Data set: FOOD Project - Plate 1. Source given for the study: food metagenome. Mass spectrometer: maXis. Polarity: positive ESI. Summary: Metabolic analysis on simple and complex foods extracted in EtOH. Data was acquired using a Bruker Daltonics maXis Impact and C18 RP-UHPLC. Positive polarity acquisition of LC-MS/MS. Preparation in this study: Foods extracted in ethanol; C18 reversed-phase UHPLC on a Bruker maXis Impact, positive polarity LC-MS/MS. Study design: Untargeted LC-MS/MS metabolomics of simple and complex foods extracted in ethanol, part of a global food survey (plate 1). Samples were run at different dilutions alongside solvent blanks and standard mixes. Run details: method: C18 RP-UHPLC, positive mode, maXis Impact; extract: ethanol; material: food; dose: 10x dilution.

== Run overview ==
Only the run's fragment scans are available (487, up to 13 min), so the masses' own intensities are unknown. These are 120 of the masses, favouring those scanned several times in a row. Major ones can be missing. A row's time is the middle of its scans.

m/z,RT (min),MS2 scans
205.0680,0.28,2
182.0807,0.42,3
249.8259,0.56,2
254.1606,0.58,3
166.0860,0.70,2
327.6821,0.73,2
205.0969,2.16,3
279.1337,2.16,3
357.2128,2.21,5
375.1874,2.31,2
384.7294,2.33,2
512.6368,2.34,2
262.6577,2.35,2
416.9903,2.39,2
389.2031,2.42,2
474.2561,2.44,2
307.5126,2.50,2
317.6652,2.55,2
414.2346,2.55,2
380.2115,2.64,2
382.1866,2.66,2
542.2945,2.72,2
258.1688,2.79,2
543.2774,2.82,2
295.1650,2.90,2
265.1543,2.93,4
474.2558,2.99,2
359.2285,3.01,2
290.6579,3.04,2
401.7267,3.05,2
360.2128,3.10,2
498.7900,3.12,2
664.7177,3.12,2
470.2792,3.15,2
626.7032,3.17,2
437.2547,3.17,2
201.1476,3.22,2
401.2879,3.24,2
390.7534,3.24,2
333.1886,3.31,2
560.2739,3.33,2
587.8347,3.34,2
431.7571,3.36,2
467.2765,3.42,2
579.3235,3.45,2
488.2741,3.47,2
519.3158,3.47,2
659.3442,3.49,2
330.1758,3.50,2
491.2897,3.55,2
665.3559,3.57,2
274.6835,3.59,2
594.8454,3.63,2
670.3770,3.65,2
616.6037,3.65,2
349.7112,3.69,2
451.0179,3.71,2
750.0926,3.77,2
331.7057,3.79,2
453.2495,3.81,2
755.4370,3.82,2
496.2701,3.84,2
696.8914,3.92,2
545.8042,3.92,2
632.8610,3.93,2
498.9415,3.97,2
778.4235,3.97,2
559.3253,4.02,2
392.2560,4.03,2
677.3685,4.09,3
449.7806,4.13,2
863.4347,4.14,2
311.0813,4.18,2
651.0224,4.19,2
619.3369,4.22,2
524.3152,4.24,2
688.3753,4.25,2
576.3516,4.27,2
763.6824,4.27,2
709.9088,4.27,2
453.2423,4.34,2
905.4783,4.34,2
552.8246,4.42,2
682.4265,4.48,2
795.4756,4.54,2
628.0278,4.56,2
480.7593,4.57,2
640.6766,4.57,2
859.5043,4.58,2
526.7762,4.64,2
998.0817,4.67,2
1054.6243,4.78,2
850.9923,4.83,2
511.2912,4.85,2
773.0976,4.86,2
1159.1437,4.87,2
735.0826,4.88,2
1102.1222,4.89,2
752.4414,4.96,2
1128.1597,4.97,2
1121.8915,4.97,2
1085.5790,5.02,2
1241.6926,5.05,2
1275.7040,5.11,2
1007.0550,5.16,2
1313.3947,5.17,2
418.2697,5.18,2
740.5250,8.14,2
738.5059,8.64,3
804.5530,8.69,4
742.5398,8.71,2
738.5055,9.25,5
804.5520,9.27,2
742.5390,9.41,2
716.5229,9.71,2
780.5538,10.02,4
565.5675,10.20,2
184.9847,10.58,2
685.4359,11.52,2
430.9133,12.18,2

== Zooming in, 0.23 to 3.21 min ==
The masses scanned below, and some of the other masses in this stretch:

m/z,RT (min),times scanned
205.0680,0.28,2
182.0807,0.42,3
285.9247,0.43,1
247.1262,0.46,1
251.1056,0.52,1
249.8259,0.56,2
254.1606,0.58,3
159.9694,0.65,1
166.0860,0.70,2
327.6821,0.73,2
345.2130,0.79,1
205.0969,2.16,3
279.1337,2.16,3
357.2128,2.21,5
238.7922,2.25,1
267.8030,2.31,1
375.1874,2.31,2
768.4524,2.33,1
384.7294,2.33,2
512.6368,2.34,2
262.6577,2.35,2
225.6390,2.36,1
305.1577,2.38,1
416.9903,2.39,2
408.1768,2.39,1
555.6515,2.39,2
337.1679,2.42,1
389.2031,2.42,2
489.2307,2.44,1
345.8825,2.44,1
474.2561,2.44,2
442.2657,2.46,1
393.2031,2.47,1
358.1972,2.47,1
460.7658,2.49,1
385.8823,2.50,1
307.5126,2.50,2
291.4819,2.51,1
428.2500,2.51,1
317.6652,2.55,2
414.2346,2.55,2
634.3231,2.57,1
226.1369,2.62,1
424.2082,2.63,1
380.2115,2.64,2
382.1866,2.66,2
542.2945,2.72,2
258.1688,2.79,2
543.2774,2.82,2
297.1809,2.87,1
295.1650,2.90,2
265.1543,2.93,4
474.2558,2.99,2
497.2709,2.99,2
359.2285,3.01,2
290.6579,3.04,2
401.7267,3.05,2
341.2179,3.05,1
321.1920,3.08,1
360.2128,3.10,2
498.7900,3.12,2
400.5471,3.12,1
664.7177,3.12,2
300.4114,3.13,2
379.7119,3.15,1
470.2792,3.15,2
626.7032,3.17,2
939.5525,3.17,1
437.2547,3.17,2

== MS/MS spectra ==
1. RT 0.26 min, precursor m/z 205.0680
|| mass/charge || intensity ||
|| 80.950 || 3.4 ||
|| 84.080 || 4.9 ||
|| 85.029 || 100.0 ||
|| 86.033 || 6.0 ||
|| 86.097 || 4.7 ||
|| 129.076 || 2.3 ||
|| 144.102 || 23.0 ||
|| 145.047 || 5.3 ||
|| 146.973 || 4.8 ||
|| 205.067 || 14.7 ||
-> [M+Na]+ of C6H14O6; probably Mannitol, OCC(O)C(O)C(O)C(O)CO or a near isomer. Likely class: Organooxygen compounds.
Fragment ions:
  85.029 = C4H5O2+
  145.047 = C4H10NaO4+ (C2H4O2 lost)
  205.067 = C6H14NaO6+ precursor

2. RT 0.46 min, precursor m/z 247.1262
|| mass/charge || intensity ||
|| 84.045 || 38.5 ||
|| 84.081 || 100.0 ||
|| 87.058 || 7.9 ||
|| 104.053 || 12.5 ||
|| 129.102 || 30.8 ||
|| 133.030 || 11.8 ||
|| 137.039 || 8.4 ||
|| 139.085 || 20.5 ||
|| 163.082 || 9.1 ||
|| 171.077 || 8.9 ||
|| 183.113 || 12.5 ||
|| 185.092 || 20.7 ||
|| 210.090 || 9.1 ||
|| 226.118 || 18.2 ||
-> By mass alone: 84.081 C5H10N+.

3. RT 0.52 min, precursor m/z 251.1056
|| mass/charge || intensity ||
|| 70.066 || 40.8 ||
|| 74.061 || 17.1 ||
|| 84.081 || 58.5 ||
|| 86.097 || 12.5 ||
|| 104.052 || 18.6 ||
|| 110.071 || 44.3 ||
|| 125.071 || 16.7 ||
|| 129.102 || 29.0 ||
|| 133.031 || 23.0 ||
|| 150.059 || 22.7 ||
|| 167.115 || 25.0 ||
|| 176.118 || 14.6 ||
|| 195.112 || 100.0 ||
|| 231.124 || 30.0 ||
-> By mass alone: 129.102 C6H13N2O+, 110.071 C5H8N3+, 86.097 C5H12N+, 84.081 C5H10N+.

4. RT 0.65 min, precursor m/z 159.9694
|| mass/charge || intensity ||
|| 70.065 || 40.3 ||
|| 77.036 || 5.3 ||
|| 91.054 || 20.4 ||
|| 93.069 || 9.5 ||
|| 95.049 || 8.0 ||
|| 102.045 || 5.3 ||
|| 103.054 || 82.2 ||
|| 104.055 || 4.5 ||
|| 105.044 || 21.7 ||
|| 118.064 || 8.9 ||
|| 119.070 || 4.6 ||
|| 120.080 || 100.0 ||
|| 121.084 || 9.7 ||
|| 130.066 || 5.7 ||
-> No annotation.

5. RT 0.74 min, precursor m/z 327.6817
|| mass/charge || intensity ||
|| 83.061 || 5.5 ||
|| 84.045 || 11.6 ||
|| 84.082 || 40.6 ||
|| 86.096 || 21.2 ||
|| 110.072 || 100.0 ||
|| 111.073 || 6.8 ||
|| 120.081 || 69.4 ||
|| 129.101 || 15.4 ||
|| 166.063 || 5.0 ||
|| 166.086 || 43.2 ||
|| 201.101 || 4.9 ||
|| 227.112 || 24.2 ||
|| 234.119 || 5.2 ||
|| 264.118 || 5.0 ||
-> By mass alone: 86.096 C5H12N+, 84.045 C4H6NO+.

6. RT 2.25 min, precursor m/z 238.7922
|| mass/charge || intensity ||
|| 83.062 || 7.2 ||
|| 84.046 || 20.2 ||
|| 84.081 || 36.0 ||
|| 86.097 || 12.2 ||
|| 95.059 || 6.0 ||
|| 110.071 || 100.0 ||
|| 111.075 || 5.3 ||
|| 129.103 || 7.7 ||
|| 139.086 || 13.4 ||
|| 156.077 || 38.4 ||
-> No annotation.

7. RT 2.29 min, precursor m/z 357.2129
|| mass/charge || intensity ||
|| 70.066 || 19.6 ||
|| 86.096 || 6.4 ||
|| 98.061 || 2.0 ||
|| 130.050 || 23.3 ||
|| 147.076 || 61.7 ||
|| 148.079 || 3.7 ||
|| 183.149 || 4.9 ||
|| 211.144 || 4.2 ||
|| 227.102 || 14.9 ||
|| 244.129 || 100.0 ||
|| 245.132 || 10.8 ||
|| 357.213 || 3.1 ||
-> [M+H]+ of C16H28N4O5; a weak lead is Ile-Pro-Gln, CCC(C)C(N)C(=O)N1CCCC1C(=O)NC(CCC(N)=O)C(=O)O or something close to it.
Ranked candidates for C16H28N4O5 [M+H]+:
  Ile-Pro-Gln, CCC(C)C(N)C(=O)N1CCCC1C(=O)NC(CCC(N)=O)C(=O)O, p=0.31
  Leu-Pro-Gln, CC(C)CC(N)C(=O)N1CCCC1C(=O)NC(CCC(N)=O)C(=O)O, p=0.20
  something else, p=0.49
Fragment ions:
  86.096 = C5H12N+
  130.050 = C5H8NO3+
  147.076 = C5H11N2O3+
  183.149 = C10H19N2O+ (C6H10N2O4 lost)
  211.144 = C11H19N2O2+ (C5H10N2O3 lost)
  227.102 = C10H15N2O4+ (C6H14N2O lost)
  244.129 = C10H18N3O4+ (C6H11NO lost)
  357.213 = C16H29N4O5+ precursor

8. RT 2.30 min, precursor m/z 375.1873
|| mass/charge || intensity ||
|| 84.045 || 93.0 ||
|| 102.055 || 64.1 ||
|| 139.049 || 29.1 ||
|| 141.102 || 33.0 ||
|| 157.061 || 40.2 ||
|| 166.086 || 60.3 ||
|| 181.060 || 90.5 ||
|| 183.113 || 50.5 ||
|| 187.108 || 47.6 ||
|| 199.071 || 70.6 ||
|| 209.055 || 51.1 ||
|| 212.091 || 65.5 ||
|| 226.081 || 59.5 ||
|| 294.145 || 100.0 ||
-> [M+H]+ of C15H26N4O7; a weak lead is Glu-Asn-Leu, CC(C)CC(NC(=O)C(CC(N)=O)NC(=O)C(N)CCC(=O)O)C(=O)O or something close to it.
Ranked candidates for C15H26N4O7 [M+H]+:
  Glu-Asn-Leu, CC(C)CC(NC(=O)C(CC(N)=O)NC(=O)C(N)CCC(=O)O)C(=O)O, p=0.11
  Glu-Asn-Ile, CCC(C)C(NC(=O)C(CC(N)=O)NC(=O)C(N)CCC(=O)O)C(=O)O, p=0.07
  something else, p=0.82
Fragment ions:
  84.045 = C4H6NO+
  102.055 = C4H8NO2+
  139.049 = C6H7N2O2+
  141.102 = C7H13N2O+
  157.061 = C6H9N2O3+
  166.086 = C9H12NO2+
  181.060 = C8H9N2O3+ (C7H18N2O4 lost)
  183.113 = C9H15N2O2+ (C6H12N2O5 lost)
  187.108 = C8H15N2O3+ (C7H12N2O4 lost)
  199.071 = C8H11N2O4+ (C7H16N2O3 lost)
  212.091 = C10H14NO4+ (C5H13N3O3 lost)
  226.081 = C9H12N3O4+ (C6H15NO3 lost)
  294.145 = C14H20N3O4+

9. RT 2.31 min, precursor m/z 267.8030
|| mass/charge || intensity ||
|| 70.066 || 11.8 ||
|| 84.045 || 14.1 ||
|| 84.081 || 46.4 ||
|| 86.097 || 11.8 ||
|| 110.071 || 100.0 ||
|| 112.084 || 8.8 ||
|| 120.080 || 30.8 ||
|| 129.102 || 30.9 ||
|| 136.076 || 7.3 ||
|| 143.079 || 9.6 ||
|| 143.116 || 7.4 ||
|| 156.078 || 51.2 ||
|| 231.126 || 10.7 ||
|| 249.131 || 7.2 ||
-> Unknown.

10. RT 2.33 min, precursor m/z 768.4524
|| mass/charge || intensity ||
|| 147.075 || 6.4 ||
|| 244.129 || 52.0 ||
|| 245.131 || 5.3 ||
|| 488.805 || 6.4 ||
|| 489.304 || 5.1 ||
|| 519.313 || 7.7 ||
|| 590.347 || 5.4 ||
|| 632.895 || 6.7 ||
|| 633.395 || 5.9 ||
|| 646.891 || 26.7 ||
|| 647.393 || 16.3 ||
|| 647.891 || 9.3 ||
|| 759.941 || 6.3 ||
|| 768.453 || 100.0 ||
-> By mass alone: 147.075 C5H11N2O3+.

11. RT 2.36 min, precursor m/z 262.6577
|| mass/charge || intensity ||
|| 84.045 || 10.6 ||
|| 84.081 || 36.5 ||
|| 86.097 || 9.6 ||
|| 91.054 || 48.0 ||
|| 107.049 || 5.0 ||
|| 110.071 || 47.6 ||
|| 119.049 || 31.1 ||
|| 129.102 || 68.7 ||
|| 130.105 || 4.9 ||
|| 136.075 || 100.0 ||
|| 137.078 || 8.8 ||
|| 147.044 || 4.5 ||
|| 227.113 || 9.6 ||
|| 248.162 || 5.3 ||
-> No confident match or formula.

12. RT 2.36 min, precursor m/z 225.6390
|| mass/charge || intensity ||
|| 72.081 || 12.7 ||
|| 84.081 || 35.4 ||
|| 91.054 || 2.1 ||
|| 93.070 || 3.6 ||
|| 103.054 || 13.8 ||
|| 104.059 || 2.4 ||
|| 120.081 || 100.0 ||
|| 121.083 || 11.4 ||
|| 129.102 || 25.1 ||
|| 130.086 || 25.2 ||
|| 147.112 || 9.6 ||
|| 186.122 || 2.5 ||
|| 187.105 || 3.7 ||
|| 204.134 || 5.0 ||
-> No confident match or formula.

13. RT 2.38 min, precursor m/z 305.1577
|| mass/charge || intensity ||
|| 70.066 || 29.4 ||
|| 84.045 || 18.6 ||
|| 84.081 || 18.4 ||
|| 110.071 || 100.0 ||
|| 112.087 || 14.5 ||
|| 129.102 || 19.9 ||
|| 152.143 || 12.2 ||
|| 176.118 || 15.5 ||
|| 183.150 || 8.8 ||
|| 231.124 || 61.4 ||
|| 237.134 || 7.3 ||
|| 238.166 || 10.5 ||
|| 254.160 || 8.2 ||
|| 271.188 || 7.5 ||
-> By mass alone: 152.143 C10H18N+, 112.087 C5H10N3+, 84.081 C5H10N+, 84.045 C4H6NO+.

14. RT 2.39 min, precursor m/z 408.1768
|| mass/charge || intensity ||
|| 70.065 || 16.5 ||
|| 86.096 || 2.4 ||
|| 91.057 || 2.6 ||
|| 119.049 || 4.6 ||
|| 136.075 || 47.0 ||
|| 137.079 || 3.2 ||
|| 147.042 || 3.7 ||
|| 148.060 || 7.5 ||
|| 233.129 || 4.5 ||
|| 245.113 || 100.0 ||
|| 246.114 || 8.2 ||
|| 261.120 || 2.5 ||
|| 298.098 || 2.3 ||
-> [M+H]+ of C19H25N3O7; probably Tyr-Pro-Glu, NC(Cc1ccc(O)cc1)C(=O)N1CCCC1C(=O)NC(CCC(=O)O)C(=O)O or a near isomer. Likely class: Polypeptides.
Fragment ions:
  70.065 = C4H8N+
  119.049 = C8H7O+
  136.075 = C8H10NO+
  148.060 = C5H10NO4+
  233.129 = C13H17N2O2+ (C6H9NO5 lost)
  245.113 = C10H17N2O5+ (C9H9NO2 lost)

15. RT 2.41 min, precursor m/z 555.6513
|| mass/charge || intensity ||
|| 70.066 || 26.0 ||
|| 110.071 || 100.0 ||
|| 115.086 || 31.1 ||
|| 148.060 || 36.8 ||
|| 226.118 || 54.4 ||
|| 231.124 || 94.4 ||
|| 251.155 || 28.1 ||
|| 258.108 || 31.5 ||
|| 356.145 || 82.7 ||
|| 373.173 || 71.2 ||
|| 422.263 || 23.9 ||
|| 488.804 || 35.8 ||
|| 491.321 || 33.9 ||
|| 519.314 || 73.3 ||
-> By mass alone: 115.086 C5H11N2O+, 110.071 C5H8N3+, 70.066 C4H8N+.

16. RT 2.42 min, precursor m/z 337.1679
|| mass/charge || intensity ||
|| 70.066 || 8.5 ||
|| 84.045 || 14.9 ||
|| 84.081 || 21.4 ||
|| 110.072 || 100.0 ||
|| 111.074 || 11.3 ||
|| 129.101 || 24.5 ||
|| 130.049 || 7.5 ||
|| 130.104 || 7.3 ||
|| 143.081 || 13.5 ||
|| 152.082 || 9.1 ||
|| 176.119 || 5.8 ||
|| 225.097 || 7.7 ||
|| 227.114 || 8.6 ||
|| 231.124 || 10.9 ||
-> By mass alone: 143.081 C6H11N2O2+, 130.049 C5H8NO3+, 84.081 C5H10N+, 84.045 C4H6NO+.

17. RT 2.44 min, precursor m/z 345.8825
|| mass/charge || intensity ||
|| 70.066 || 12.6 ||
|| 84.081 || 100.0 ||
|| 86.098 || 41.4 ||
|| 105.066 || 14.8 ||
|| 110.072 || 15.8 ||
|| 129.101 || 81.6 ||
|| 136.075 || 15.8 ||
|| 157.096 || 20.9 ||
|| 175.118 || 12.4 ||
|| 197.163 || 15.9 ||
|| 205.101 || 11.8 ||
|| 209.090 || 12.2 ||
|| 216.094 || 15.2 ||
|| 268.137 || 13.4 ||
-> By mass alone: 105.066 C3H9N2O2+, 84.081 C5H10N+.

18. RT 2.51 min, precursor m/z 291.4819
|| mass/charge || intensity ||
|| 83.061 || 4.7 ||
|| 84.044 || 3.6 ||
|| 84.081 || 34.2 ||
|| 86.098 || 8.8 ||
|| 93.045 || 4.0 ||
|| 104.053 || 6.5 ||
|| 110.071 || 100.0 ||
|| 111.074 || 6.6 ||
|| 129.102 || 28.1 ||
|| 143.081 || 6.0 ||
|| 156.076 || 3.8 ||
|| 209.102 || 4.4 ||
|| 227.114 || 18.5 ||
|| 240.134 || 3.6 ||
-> By mass alone: 84.081 C5H10N+.

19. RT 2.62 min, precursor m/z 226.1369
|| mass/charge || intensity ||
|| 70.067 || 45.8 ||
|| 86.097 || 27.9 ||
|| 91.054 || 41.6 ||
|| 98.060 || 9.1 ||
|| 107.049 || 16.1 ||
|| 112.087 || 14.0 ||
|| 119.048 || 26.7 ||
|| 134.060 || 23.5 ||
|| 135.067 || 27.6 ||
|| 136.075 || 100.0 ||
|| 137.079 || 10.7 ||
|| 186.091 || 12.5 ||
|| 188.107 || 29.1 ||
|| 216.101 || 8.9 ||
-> By mass alone: 91.054 C7H7+, 86.097 C5H12N+.

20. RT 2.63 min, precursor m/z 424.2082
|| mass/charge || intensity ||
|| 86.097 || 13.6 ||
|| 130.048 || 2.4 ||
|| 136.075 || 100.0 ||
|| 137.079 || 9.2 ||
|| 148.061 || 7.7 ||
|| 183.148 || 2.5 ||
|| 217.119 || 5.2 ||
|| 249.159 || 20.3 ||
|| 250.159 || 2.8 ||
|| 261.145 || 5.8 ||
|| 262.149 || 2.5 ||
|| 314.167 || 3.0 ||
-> [M+H]+ of C20H29N3O7; a weak lead is Tyr-Ile-Glu, CCC(C)C(NC(=O)C(N)Cc1ccc(O)cc1)C(=O)NC(CCC(=O)O)C(=O)O or something close to it.
Fragment ions:
  86.097 = C5H12N+
  136.075 = C8H10NO+
  148.061 = C5H10NO4+
  217.119 = C9H17N2O4+
  249.159 = C14H21N2O2+ (C6H9NO5 lost)
  261.145 = C11H21N2O5+ (C9H9NO2 lost)

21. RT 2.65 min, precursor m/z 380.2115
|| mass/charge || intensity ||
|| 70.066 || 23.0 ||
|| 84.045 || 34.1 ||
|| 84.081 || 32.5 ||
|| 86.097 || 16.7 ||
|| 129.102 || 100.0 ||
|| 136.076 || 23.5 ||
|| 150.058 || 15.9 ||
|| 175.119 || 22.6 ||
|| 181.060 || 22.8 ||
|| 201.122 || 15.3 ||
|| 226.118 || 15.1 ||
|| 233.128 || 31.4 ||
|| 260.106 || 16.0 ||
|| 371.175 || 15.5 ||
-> By mass alone: 136.076 C8H10NO+, 86.097 C5H12N+, 84.081 C5H10N+, 84.045 C4H6NO+.

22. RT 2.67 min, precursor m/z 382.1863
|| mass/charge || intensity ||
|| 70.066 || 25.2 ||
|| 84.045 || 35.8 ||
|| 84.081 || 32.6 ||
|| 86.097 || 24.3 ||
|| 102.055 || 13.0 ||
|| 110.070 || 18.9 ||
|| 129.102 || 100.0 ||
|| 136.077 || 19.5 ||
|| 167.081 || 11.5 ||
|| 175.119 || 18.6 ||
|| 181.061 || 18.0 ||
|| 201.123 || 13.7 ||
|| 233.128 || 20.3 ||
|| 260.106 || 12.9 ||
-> By mass alone: 129.102 C6H13N2O+, 102.055 C4H8NO2+, 84.081 C5H10N+, 84.045 C4H6NO+, 70.066 C4H8N+.

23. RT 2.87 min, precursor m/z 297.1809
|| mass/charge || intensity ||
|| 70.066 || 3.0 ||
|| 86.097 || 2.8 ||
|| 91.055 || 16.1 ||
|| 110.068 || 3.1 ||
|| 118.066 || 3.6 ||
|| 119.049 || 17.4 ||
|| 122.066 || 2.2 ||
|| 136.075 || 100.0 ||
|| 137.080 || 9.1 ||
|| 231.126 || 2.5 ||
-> C15H25N2O4+; most likely C15H24N2O4 as [M+H]+. No structure assigned.
Fragment ions:
  119.049 = C8H7O+ (C7H18N2O3 lost)
  136.075 = C8H10NO+ (C7H15NO3 lost)

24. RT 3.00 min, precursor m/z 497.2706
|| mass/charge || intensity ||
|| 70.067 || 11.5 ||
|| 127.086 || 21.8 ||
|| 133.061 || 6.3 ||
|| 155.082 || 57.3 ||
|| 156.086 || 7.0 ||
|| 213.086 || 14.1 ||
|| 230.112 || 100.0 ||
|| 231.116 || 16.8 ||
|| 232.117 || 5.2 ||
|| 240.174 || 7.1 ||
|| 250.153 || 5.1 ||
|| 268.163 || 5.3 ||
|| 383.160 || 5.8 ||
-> [M+H]+ of C22H36N6O7; a weak lead is CCC(C)C(NC(=O)C1CCCN1C(=O)CN)C(=O)N1CCCC1C(=O)NC(CC(N)=O)C(=O)O or something close to it. Likely class: Polypeptides.
Fragment ions:
  127.086 = C6H11N2O+
  133.061 = C4H9N2O3+
  155.082 = C7H11N2O2+
  213.086 = C9H13N2O4+
  230.112 = C9H16N3O4+
  240.174 = C17H22N+

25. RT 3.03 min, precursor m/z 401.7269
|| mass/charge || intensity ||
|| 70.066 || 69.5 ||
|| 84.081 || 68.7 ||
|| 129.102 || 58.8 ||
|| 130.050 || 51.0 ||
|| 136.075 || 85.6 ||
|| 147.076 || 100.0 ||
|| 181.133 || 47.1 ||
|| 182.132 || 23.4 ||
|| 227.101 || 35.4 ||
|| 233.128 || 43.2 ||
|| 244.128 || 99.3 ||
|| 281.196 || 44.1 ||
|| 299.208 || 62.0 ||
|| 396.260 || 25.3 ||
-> By mass alone: 147.076 C5H11N2O3+, 130.050 C5H8NO3+, 84.081 C5H10N+, 70.066 C4H8N+.

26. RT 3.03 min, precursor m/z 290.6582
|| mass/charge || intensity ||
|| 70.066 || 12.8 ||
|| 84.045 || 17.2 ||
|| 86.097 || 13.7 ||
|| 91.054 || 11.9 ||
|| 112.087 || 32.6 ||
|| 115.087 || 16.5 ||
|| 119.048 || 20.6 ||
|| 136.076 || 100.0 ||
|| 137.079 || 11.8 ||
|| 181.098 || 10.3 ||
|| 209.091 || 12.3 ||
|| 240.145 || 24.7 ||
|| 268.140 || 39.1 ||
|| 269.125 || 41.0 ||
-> By mass alone: 86.097 C5H12N+, 84.045 C4H6NO+, 70.066 C4H8N+.

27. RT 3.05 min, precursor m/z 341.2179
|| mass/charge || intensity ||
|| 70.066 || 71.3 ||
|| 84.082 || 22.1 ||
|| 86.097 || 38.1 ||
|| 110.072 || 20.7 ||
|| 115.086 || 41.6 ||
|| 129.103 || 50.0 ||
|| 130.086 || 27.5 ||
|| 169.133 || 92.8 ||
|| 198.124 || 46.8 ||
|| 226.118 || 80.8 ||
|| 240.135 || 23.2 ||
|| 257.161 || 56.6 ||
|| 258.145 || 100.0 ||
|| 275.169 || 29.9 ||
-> C16H29N4O4+; most likely C16H28N4O4 as [M+H]+. No structure assigned.
Fragment ions:
  86.097 = C5H12N+
  110.072 = C5H8N3+
  115.086 = C5H11N2O+
  129.103 = C6H13N2O+
  130.086 = C6H12NO2+
  169.133 = C9H17N2O+ (C7H12N2O3 lost)
  198.124 = C9H16N3O2+ (C7H13NO2 lost)
  226.118 = C10H16N3O3+ (C6H13NO lost)
  257.161 = C11H21N4O3+ (C5H8O lost)
  258.145 = C11H20N3O4+ (C5H9N lost)

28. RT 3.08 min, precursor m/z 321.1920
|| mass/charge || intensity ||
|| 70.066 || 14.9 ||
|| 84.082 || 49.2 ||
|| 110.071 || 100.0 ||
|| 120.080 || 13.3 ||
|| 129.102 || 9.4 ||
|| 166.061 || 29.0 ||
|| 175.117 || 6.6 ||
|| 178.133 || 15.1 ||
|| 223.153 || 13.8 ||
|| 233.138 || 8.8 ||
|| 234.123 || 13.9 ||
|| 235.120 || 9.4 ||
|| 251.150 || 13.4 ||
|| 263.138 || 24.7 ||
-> By mass alone: 129.102 C6H13N2O+, 70.066 C4H8N+.

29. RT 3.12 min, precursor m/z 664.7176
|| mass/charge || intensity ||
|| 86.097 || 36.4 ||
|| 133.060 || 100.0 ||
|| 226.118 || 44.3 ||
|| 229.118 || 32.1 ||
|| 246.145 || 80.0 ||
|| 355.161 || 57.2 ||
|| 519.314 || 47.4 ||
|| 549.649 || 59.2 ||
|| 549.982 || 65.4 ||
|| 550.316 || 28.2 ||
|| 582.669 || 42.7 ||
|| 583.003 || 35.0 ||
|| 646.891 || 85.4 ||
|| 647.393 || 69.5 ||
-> By mass alone: 86.097 C5H12N+.

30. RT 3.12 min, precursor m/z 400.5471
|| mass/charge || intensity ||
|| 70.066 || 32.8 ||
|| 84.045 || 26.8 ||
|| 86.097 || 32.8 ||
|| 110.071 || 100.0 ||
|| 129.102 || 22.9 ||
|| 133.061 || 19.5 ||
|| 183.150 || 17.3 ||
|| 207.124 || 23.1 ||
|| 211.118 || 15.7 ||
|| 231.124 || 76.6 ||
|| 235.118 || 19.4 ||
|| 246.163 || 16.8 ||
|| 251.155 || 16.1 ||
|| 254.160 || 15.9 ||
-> By mass alone: 129.102 C6H13N2O+, 110.071 C5H8N3+, 86.097 C5H12N+, 84.045 C4H6NO+.

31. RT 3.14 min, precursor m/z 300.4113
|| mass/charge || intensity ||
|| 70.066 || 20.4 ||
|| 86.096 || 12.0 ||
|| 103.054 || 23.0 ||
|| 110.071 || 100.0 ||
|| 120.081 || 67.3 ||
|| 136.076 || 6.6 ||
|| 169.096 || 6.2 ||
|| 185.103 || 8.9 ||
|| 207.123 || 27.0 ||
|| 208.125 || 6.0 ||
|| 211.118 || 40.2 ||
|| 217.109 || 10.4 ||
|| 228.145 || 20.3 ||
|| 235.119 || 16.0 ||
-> By mass alone: 86.096 C5H12N+.

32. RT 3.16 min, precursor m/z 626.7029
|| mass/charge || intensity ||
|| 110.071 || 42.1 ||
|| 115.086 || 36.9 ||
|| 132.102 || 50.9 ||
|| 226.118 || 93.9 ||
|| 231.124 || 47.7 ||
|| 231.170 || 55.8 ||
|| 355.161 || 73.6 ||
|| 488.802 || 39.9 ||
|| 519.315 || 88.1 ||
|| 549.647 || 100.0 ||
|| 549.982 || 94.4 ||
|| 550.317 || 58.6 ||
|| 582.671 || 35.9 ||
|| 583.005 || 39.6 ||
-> By mass alone: 132.102 C6H14NO2+, 115.086 C5H11N2O+.

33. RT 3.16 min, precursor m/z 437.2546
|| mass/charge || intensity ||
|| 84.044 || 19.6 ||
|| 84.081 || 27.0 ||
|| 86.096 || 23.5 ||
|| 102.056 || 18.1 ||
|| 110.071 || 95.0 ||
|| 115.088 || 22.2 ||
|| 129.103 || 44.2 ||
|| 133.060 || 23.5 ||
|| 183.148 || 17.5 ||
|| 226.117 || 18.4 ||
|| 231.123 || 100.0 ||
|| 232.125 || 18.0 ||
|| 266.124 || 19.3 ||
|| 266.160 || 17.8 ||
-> By mass alone: 86.096 C5H12N+, 84.081 C5H10N+, 84.044 C4H6NO+.

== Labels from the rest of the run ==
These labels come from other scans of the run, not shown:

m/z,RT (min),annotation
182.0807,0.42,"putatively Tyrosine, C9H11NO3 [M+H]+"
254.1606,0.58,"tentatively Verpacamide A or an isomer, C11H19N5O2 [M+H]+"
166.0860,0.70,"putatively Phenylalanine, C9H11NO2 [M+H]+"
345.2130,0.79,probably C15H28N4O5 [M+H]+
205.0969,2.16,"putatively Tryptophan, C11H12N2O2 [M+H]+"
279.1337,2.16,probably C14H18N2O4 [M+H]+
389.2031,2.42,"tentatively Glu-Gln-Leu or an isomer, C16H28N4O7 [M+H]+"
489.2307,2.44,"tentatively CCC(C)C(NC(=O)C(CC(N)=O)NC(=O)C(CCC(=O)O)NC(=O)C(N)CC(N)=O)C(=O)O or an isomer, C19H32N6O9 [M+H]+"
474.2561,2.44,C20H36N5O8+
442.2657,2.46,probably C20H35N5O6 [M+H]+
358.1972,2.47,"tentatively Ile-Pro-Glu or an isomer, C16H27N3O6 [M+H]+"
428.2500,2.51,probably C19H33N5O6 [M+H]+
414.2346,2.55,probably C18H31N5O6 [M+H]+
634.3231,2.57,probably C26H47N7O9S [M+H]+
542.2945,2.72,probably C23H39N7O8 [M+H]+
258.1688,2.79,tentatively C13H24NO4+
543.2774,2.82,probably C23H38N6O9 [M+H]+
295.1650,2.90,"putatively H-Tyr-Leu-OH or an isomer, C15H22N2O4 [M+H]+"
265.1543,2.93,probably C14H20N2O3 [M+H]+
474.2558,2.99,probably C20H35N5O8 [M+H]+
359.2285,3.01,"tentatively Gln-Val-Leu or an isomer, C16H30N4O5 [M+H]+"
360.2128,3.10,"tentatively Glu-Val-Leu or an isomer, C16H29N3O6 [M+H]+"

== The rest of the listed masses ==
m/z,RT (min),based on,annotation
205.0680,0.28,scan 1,"likely Mannitol or an isomer, C6H14O6 [M+Na]+"
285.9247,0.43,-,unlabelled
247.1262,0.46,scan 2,unlabelled
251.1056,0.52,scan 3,unlabelled
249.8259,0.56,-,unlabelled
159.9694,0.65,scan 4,unlabelled
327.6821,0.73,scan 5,unlabelled
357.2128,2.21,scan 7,"tentatively Ile-Pro-Gln or an isomer, C16H28N4O5 [M+H]+"
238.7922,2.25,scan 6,unlabelled
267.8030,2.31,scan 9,unlabelled
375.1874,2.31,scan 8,"tentatively Glu-Asn-Leu or an isomer, C15H26N4O7 [M+H]+"
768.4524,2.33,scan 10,unlabelled
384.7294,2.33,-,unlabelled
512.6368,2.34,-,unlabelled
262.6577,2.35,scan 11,unlabelled
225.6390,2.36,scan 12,unlabelled
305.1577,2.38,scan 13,unlabelled
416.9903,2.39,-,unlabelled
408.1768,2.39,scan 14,"likely Tyr-Pro-Glu or an isomer, C19H25N3O7 [M+H]+"
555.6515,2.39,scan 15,unlabelled
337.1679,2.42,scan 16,unlabelled
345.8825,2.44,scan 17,unlabelled
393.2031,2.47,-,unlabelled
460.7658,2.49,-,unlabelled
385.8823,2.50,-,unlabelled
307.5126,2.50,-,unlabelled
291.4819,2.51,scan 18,unlabelled
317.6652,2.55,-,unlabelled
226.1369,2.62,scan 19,unlabelled
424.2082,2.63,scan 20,"tentatively Tyr-Ile-Glu or an isomer, C20H29N3O7 [M+H]+"
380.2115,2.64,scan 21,unlabelled
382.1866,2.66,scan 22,unlabelled
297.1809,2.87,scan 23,probably C15H24N2O4 [M+H]+
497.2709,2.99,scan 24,"tentatively CCC(C)C(NC(=O)C1CCCN1C(=O)CN)C(=O)N1CCCC1C(=O)NC(CC(N)=O)C(=O)O or an isomer, C22H36N6O7 [M+H]+"
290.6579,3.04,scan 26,unlabelled
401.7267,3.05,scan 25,unlabelled
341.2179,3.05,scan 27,probably C16H28N4O4 [M+H]+
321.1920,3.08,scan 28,unlabelled
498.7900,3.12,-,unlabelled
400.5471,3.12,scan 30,unlabelled
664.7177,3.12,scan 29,unlabelled
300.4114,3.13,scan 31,unlabelled
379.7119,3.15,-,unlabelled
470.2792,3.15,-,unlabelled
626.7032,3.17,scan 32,unlabelled
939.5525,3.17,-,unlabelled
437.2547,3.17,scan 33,unlabelled